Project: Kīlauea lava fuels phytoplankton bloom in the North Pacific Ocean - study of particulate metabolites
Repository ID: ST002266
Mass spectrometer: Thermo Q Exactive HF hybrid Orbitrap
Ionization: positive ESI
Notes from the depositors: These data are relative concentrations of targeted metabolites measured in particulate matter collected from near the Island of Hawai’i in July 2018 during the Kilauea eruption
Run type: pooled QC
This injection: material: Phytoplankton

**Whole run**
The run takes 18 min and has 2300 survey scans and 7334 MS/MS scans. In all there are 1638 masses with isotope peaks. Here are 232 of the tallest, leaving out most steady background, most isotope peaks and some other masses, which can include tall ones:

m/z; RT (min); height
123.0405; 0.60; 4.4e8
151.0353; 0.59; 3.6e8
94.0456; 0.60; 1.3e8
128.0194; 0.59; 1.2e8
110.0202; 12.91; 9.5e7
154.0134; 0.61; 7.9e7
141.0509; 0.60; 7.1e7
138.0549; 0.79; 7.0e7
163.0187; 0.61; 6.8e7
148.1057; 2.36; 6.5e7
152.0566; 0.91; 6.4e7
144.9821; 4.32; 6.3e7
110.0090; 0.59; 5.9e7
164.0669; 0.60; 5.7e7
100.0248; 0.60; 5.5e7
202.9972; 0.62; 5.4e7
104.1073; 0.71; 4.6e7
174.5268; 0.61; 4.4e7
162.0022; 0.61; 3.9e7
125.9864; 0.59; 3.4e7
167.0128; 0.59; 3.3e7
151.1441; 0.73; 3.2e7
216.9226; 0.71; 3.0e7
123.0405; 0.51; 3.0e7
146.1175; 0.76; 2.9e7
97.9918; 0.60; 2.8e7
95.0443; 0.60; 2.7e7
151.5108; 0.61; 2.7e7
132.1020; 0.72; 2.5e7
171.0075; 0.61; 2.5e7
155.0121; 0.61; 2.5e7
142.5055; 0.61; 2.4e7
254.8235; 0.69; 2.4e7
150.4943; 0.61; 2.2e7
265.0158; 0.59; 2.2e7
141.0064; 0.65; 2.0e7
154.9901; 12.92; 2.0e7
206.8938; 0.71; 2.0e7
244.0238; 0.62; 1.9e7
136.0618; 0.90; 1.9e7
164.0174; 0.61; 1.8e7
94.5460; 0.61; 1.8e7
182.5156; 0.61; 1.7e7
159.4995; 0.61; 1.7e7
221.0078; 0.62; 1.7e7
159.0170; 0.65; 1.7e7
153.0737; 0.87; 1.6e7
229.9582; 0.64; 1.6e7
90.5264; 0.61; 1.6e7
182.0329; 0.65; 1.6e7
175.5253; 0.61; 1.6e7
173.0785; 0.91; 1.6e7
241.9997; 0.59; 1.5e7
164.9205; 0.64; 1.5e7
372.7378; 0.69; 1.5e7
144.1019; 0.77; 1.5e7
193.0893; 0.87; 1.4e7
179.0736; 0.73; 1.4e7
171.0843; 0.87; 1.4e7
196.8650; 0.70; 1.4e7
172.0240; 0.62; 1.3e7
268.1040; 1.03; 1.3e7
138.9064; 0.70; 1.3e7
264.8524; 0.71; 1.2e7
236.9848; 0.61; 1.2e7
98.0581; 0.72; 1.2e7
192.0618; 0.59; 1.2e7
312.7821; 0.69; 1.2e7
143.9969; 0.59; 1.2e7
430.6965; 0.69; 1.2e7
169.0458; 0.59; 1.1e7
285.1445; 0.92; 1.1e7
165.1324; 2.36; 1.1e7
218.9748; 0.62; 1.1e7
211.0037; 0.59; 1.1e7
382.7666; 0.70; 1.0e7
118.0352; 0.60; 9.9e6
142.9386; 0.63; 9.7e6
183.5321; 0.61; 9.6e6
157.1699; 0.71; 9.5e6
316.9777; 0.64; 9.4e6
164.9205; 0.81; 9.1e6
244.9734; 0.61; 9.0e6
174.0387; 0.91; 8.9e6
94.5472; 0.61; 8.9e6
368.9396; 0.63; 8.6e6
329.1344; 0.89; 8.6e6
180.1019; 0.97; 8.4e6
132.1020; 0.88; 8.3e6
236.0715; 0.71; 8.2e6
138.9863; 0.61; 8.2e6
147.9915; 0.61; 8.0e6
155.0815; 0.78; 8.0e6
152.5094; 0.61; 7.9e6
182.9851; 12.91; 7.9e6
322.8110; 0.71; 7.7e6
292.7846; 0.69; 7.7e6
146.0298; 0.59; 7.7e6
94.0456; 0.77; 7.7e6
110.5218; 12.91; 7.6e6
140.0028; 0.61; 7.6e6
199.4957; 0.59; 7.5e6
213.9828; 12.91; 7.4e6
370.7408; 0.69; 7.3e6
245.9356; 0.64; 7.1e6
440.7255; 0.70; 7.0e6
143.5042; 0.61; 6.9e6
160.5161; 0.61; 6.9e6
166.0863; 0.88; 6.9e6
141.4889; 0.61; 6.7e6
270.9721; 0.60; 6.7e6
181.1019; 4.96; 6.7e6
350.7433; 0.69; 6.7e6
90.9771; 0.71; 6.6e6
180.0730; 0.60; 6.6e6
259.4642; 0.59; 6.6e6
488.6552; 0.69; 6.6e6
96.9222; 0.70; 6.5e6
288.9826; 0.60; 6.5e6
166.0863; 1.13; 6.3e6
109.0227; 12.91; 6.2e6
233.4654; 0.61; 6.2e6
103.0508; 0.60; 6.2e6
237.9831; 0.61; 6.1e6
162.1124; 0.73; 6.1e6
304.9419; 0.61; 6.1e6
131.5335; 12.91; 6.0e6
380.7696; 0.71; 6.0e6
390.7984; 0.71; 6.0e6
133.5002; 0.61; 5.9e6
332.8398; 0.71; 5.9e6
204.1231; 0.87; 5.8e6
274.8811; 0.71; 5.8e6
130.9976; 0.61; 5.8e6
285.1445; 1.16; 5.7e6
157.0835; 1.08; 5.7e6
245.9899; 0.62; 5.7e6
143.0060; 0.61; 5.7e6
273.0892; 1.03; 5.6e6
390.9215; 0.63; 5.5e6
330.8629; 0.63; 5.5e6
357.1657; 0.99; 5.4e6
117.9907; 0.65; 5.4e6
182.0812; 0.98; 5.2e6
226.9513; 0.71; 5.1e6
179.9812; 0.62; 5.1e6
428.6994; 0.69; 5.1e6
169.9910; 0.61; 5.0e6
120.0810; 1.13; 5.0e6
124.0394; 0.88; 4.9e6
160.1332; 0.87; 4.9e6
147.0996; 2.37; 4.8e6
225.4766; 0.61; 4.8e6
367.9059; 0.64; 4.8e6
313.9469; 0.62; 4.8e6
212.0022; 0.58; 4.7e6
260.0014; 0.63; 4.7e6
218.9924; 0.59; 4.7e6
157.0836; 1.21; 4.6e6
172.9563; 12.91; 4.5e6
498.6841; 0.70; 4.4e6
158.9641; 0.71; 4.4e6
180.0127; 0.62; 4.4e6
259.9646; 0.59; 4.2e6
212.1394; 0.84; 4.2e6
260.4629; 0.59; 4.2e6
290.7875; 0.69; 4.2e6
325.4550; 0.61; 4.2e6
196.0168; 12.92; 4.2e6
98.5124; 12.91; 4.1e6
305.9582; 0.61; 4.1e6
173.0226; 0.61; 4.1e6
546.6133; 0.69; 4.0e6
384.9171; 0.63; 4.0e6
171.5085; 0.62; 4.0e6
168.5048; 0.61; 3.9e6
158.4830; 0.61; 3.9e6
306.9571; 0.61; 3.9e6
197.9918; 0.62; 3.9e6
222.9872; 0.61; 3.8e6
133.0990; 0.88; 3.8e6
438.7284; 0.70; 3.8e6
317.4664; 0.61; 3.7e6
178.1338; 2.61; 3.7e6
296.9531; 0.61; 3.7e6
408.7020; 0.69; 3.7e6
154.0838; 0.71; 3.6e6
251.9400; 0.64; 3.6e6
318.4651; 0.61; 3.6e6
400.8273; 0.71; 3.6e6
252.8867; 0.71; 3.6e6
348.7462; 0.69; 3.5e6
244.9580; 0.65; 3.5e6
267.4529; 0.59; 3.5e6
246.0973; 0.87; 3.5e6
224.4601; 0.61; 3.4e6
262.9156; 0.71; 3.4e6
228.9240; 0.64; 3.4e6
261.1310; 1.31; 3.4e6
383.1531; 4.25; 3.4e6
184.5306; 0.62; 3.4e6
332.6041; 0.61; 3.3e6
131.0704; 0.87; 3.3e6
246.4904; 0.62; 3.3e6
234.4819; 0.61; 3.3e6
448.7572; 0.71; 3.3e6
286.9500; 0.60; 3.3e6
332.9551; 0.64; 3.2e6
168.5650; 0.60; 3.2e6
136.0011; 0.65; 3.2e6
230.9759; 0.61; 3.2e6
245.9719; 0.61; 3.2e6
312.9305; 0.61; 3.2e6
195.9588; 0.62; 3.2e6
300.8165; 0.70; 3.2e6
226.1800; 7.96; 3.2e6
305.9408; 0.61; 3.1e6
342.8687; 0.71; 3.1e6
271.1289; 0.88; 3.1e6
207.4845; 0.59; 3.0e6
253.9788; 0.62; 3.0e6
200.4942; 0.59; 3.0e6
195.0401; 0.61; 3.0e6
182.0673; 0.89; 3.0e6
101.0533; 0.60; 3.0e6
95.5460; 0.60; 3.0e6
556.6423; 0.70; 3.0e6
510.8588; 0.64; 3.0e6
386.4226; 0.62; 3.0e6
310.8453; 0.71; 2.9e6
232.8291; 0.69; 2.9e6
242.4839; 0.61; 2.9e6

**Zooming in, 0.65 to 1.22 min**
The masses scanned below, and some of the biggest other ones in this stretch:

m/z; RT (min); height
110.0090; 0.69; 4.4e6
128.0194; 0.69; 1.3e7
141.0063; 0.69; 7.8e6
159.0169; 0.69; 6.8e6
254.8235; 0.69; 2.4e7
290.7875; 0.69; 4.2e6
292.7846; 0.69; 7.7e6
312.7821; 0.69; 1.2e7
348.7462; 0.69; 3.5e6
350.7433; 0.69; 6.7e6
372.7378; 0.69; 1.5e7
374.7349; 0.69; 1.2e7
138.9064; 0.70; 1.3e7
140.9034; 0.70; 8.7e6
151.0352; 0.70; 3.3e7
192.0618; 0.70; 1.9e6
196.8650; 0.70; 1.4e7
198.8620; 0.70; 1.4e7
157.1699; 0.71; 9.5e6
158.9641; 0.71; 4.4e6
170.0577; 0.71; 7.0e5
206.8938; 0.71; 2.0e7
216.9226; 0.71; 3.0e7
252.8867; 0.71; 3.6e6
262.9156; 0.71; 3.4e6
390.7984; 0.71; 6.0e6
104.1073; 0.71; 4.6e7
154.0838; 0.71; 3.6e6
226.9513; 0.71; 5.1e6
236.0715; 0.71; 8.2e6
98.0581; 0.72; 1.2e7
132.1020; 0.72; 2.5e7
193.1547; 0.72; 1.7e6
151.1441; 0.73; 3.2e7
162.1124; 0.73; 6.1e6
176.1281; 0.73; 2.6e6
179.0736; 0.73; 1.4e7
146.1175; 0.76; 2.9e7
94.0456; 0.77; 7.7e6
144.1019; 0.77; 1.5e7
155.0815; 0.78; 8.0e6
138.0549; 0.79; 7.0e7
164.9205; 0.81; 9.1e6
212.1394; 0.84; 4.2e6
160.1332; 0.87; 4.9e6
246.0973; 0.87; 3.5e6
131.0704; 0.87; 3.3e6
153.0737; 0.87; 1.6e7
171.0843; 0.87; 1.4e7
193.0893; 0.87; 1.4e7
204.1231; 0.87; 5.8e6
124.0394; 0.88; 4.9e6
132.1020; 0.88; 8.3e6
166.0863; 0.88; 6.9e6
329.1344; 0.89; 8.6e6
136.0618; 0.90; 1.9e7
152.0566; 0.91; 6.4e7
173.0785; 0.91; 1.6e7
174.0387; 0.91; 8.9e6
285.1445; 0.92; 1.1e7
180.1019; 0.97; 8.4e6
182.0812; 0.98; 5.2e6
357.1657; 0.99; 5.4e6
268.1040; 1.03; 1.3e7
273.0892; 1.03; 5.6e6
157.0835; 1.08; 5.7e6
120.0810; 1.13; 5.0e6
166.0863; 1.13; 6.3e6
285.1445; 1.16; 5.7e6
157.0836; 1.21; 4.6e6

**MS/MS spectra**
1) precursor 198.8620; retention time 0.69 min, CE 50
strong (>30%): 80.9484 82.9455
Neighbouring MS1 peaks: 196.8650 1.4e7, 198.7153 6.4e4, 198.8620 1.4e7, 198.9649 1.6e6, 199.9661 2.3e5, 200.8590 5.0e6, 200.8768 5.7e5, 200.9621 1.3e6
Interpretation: Reads as inorganic or metal-containing ion.

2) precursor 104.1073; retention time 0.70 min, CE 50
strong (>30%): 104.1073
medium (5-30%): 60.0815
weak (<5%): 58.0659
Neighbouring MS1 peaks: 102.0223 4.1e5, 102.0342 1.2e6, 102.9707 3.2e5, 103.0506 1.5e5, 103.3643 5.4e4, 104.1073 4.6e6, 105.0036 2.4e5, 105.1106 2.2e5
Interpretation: Best ion formula, uncertain: C5H14NO+.
Peaks: 58.0659 C3H8N+ (C2H6O lost) | 60.0815 C3H10N+ (C2H4O lost) | 104.1073 C5H14NO+ (precursor)

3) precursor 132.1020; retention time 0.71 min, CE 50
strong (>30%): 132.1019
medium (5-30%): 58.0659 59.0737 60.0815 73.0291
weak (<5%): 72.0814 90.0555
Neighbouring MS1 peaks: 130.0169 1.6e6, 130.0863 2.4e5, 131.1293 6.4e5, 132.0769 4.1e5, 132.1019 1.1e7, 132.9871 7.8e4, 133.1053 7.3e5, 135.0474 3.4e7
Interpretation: [M+H]+ of C6H13NO2; probably Beta-alanine betaine, C[N+](C)(C)CCC(=O)[O-] or a near isomer.
Peaks: 58.0659 C3H8N+ dimethyliminium | 60.0815 C3H10N+ protonated trimethylamine | 72.0814 C4H10N+ (C2H4O2 lost) | 73.0291 C3H5O2+ (C3H9N lost) | 90.0555 C3H8NO2+ (C3H6 lost) | 132.1019 C6H14NO2+ (precursor)

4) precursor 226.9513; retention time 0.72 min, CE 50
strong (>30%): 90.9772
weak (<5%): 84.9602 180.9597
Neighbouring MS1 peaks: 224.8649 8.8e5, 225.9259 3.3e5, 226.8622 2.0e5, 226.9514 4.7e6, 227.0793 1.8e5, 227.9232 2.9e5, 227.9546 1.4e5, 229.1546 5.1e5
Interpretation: Reads as salt cluster ion.

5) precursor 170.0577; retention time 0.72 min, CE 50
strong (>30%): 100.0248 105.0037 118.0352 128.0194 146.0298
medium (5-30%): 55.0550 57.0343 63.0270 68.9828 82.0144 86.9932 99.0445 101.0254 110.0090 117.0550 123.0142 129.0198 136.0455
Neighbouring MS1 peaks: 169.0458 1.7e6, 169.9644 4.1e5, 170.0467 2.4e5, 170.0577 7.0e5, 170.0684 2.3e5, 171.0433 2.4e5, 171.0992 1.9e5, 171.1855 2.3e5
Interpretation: Appears at about the same time as scan 3, and the two masses fit one molecule, C6H13NO2, as [M+H]+ there and [M+K]+ here. That would make the ion C6H13KNO2+.

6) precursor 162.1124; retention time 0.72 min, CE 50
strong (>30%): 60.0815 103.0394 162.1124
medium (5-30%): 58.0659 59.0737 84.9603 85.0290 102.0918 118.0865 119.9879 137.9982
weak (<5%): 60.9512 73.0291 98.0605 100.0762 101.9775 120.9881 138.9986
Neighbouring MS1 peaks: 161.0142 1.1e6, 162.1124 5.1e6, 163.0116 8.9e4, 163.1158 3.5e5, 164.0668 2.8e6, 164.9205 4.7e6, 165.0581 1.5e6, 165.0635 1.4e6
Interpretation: Ion formula C7H16NO3+; adduct and structure open.
Peaks: 58.0659 C3H8N+ | 60.0815 C3H10N+ | 73.0291 C3H5O2+ (C4H11NO lost) | 85.0290 C4H5O2+ | 98.0605 C5H8NO+ | 100.0762 C5H10NO+ (C2H6O2 lost) | 102.0918 C5H12NO+ (C2H4O2 lost) | 103.0394 C4H7O3+ (C3H9N lost) | 118.0865 C5H12NO2+ (C2H4O lost) | 162.1124 C7H16NO3+ (precursor)

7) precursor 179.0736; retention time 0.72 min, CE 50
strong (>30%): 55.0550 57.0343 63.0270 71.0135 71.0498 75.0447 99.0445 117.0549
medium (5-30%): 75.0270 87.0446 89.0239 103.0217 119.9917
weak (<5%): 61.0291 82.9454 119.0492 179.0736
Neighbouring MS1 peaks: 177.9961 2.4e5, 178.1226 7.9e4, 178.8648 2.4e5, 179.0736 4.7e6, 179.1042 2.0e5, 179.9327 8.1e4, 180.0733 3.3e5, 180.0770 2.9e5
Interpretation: Level 2: C7H14O3S | [M+H]+ | C[S+](C)CCC(O)CC(=O)[O-] A positional isomer or stereoisomer could give the same spectrum.
Peaks: 55.0550 C4H7+ | 57.0343 C3H5O+ | 61.0291 C2H5O2+ | 63.0270 C2H7S+ | 71.0135 C3H3O2+ | 71.0498 C4H7O+ | 75.0447 C3H7O2+ | 87.0446 C4H7O2+ (C3H8OS lost) | 89.0239 C3H5O3+ (C4H10S lost) | 99.0445 C5H7O2+ | 117.0549 C5H9O3+ (C2H6S lost) | 179.0736 C7H15O3S+ (precursor)

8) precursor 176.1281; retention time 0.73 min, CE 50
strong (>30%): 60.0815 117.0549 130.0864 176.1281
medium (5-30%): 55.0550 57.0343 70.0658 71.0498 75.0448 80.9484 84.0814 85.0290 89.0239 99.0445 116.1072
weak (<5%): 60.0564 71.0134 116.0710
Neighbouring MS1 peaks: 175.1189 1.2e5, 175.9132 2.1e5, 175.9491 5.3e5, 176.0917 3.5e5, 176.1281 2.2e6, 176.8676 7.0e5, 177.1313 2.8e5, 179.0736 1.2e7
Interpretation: Ion formula C8H18NO3+; adduct and structure open.
Peaks: 55.0550 C4H7+ | 57.0343 C3H5O+ | 60.0815 C3H10N+ | 70.0658 C4H8N+ | 71.0134 C3H3O2+ | 71.0498 C4H7O+ | 75.0448 C3H7O2+ | 84.0814 C5H10N+ (C3H8O3 lost) | 85.0290 C4H5O2+ | 89.0239 C3H5O3+ (C5H13N lost) | 99.0445 C5H7O2+ | 116.0710 C5H10NO2+ (C3H8O lost) | 116.1072 C6H14NO+ (C2H4O2 lost) | 117.0549 C5H9O3+ (C3H9N lost) | 130.0864 C6H12NO2+ (C2H6O lost) | 176.1281 C8H18NO3+ (precursor)

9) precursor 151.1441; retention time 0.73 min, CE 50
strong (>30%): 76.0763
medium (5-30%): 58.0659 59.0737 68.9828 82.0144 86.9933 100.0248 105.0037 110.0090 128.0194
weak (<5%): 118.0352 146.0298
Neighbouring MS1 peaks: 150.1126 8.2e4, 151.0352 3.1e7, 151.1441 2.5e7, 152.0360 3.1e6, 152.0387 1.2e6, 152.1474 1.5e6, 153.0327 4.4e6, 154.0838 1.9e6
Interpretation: Best ion formula, uncertain: C6H19N2O2+. The call may need more than this one scan. The spectrum may be mixed.
Peaks: 58.0659 C3H8N+ | 76.0763 C3H10NO+ (C3H9NO lost)

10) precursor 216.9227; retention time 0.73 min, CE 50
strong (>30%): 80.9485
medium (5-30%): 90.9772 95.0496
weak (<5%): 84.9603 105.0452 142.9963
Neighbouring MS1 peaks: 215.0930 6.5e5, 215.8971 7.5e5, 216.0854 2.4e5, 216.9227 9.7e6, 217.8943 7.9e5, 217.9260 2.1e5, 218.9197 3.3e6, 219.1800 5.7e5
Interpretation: Probably not a sample metabolite as such: salt cluster ion, C2H2O4ClNa4+.

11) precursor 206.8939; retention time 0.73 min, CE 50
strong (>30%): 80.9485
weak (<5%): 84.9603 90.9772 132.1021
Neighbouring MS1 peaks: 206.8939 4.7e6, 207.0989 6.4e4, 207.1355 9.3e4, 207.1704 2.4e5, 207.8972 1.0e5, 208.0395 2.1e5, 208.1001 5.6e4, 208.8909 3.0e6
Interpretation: Reads as inorganic or metal-containing ion.

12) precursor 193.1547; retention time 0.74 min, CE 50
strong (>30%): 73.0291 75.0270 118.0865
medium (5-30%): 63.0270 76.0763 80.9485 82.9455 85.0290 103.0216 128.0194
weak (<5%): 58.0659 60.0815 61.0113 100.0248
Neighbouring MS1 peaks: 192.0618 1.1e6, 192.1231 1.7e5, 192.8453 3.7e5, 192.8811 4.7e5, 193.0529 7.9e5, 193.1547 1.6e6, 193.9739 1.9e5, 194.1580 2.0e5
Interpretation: Best ion formula, uncertain: C8H21N2O3+. The spectrum may be mixed.
Peaks: 60.0815 C3H10N+ | 73.0291 C3H5O2+ | 76.0763 C3H10NO+ | 85.0290 C4H5O2+ | 118.0865 C5H12NO2+ (C3H9NO lost)

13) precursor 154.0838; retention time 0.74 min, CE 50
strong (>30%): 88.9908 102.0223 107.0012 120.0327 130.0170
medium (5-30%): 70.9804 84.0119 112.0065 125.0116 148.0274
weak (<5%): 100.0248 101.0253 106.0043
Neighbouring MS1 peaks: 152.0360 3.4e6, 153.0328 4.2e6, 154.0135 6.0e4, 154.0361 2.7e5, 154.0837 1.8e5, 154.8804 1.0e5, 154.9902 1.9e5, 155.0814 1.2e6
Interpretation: Appears at about the same time as scan 3, and the two masses fit one molecule, C6H13NO2, as [M+H]+ there and [M+Na]+ here. The ion is then C6H13NNaO2+.

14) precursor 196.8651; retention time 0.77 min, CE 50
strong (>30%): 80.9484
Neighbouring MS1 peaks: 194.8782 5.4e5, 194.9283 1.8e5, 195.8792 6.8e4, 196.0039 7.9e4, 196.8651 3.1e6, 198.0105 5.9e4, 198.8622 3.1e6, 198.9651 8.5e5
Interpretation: Probably not a sample metabolite as such: salt cluster ion, Cl3Na4+. A better scan would help confirm this.

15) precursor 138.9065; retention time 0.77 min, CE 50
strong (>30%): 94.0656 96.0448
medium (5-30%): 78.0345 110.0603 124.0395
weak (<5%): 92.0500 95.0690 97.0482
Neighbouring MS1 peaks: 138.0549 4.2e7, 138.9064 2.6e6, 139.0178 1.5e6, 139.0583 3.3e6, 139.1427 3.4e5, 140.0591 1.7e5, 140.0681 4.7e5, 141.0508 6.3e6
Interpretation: Unassigned. The spectrum may be mixed.

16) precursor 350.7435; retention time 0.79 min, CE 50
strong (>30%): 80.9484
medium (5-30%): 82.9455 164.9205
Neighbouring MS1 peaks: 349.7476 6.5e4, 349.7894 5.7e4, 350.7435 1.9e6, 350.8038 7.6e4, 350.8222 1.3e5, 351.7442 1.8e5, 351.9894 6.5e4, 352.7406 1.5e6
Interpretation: Reads as inorganic or metal-containing ion.

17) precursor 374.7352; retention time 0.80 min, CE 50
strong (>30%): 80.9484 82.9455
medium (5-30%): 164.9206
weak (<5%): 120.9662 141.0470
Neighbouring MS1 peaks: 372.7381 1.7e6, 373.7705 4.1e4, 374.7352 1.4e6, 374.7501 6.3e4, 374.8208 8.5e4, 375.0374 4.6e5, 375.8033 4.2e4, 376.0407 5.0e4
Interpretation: Reads as inorganic or metal-containing ion.

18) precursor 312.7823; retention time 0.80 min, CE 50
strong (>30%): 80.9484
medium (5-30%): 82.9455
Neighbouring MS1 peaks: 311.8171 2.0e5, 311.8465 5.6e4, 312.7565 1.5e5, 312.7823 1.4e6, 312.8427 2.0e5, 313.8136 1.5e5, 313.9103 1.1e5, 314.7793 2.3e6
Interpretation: Reads as inorganic or metal-containing ion.

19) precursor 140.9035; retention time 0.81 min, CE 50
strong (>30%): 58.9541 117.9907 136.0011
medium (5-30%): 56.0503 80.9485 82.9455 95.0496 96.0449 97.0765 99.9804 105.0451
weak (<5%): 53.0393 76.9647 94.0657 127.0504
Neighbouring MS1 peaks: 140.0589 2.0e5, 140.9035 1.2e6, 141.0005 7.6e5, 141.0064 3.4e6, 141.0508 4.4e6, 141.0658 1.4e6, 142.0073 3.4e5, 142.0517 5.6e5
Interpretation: No annotation. The spectrum may be mixed.

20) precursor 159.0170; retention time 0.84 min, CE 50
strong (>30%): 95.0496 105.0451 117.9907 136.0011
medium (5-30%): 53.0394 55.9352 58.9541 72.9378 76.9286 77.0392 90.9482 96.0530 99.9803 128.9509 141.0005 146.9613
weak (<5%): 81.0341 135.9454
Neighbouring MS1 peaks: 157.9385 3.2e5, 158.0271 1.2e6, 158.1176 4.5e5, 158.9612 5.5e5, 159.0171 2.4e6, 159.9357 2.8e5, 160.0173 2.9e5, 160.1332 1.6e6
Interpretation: No annotation.

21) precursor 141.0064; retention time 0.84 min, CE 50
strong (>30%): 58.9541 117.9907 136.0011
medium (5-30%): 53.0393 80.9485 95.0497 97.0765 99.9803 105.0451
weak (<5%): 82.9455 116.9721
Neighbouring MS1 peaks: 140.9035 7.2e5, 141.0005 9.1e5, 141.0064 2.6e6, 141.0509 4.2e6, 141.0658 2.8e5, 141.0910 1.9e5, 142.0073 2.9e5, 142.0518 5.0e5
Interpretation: Probably not a sample metabolite as such: magnesium adduct ion, MgC4H6N2Cl+. The spectrum may be mixed.

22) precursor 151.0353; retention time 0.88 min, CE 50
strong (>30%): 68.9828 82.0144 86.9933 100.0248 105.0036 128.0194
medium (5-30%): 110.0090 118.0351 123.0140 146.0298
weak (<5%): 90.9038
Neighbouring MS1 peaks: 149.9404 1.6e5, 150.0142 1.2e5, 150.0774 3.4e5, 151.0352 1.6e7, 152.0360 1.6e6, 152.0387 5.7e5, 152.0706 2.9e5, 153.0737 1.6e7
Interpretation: Probably not a sample metabolite as such: magnesium adduct ion, MgC5H7N2O2+.

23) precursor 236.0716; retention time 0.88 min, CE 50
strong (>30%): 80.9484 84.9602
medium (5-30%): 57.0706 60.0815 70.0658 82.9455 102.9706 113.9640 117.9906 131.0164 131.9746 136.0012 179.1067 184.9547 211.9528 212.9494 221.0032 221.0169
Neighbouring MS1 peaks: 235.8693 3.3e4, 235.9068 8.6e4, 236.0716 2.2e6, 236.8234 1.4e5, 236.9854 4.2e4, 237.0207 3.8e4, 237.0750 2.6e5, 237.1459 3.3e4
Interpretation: Not annotated.

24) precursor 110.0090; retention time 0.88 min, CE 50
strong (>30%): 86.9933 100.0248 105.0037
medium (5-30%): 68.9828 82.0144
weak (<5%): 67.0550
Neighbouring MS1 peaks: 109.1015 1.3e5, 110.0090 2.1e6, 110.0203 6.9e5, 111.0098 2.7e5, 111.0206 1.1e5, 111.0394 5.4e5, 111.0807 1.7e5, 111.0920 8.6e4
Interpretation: Probably not a sample metabolite as such: magnesium adduct ion, MgC3H4NO2+.

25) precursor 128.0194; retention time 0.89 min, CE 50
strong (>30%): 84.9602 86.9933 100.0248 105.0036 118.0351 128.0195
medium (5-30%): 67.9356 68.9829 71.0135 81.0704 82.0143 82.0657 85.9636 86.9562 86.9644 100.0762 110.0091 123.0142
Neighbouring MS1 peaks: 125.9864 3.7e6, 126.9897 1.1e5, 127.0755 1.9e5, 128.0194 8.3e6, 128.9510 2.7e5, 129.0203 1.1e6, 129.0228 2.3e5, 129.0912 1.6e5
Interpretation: Probably not a sample metabolite as such: magnesium adduct ion, MgC3H6NO3+.

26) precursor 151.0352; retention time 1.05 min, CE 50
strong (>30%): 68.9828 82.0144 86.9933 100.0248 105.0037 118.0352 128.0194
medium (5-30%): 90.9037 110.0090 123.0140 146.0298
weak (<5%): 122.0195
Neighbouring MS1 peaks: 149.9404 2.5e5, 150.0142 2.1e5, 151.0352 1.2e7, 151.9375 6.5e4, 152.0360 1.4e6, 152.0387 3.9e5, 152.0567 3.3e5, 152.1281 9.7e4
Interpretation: Probably not a sample metabolite as such: magnesium adduct ion, MgC5H7N2O2+.

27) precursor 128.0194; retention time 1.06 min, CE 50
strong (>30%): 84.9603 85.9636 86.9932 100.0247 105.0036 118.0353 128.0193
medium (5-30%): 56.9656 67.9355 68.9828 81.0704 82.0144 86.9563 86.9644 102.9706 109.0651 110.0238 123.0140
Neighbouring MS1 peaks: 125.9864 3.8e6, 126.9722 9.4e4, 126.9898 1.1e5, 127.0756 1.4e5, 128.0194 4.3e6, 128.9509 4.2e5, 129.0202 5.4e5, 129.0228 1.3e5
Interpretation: Probably not a sample metabolite as such: magnesium adduct ion, MgC3H6NO3+. A better scan would help confirm this.

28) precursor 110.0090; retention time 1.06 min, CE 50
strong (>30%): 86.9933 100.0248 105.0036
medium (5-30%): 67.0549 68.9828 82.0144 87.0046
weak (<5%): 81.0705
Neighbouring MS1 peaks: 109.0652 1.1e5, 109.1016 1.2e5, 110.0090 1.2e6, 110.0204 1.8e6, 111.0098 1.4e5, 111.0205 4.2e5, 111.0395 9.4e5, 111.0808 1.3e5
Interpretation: Probably not a sample metabolite as such: magnesium adduct ion, MgC3H4NO2+. The spectrum may be mixed.

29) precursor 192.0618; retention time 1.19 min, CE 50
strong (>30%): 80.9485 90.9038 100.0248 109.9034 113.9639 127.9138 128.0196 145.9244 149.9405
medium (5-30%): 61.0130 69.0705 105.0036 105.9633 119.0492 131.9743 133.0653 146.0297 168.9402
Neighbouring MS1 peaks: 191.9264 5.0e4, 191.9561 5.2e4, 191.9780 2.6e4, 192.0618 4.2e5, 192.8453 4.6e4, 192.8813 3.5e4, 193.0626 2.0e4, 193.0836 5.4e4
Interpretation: Unknown.

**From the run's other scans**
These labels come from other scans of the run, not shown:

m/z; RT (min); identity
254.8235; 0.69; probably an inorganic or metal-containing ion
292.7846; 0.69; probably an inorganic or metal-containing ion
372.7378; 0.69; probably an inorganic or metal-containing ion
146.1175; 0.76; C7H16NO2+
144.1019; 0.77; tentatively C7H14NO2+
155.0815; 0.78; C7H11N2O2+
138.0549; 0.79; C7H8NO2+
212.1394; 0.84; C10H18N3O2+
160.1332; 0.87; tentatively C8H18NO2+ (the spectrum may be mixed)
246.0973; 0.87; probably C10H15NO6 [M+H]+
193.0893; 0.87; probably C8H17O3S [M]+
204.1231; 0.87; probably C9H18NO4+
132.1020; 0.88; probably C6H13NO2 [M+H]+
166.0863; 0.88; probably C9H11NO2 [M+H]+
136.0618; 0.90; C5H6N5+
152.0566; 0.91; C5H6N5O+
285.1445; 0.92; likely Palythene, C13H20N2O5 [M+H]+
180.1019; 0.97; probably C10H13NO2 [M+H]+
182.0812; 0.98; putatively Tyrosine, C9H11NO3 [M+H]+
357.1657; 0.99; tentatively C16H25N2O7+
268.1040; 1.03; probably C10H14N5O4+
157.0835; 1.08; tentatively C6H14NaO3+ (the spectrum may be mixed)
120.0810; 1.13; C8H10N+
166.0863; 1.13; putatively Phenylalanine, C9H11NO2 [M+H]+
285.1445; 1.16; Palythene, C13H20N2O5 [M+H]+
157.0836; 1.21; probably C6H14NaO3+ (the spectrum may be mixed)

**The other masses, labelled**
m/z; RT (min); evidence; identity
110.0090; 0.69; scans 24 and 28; probably a magnesium adduct ion
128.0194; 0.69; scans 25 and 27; probably a magnesium adduct ion
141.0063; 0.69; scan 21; probably a magnesium adduct ion
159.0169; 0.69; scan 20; no label
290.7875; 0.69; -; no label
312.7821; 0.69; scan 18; probably an inorganic or metal-containing ion
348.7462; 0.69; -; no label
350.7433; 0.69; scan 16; probably an inorganic or metal-containing ion
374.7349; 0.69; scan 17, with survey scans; probably an isotope peak of 372.7378
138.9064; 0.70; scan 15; no label
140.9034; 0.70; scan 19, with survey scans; probably an isotope peak of 138.9064
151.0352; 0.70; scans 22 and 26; probably a magnesium adduct ion
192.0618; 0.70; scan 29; no label
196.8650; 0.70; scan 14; probably a salt cluster ion
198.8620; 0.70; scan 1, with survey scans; probably an isotope peak of 196.8650
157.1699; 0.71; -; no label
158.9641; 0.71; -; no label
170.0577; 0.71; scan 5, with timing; probably [M+K]+ of the molecule that gives 132.1020 (likely Beta-alanine betaine or an isomer)
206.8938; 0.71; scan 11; probably an inorganic or metal-containing ion
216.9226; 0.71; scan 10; probably a salt cluster ion
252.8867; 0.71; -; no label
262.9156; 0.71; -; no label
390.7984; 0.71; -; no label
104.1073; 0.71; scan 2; tentatively C5H14NO+
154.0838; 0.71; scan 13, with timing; probably [M+Na]+ of the molecule that gives 132.1020 (likely Beta-alanine betaine or an isomer)
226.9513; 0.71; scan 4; probably a salt cluster ion
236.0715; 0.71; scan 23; no label
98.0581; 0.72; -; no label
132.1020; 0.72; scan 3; likely Beta-alanine betaine or an isomer, C6H13NO2 [M+H]+
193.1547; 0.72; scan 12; tentatively C8H21N2O3+ (the spectrum may be mixed)
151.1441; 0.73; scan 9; tentatively C6H19N2O2+ (the spectrum may be mixed)
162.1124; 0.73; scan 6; C7H16NO3+
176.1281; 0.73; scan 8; C8H18NO3+
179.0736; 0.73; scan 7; putatively C[S+](C)CCC(O)CC(=O)[O-], C7H14O3S [M+H]+
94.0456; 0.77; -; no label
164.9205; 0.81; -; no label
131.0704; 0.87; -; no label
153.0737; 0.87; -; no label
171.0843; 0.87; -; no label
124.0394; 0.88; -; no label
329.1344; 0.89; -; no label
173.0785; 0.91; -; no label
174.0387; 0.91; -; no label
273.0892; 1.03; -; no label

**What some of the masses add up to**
- At 0.72 min, 3 masses probably come from one molecule, likely Beta-alanine betaine or an isomer (C6H13NO2): 132.1020 [M+H]+, 154.0838 [M+Na]+ and 170.0577 [M+K]+.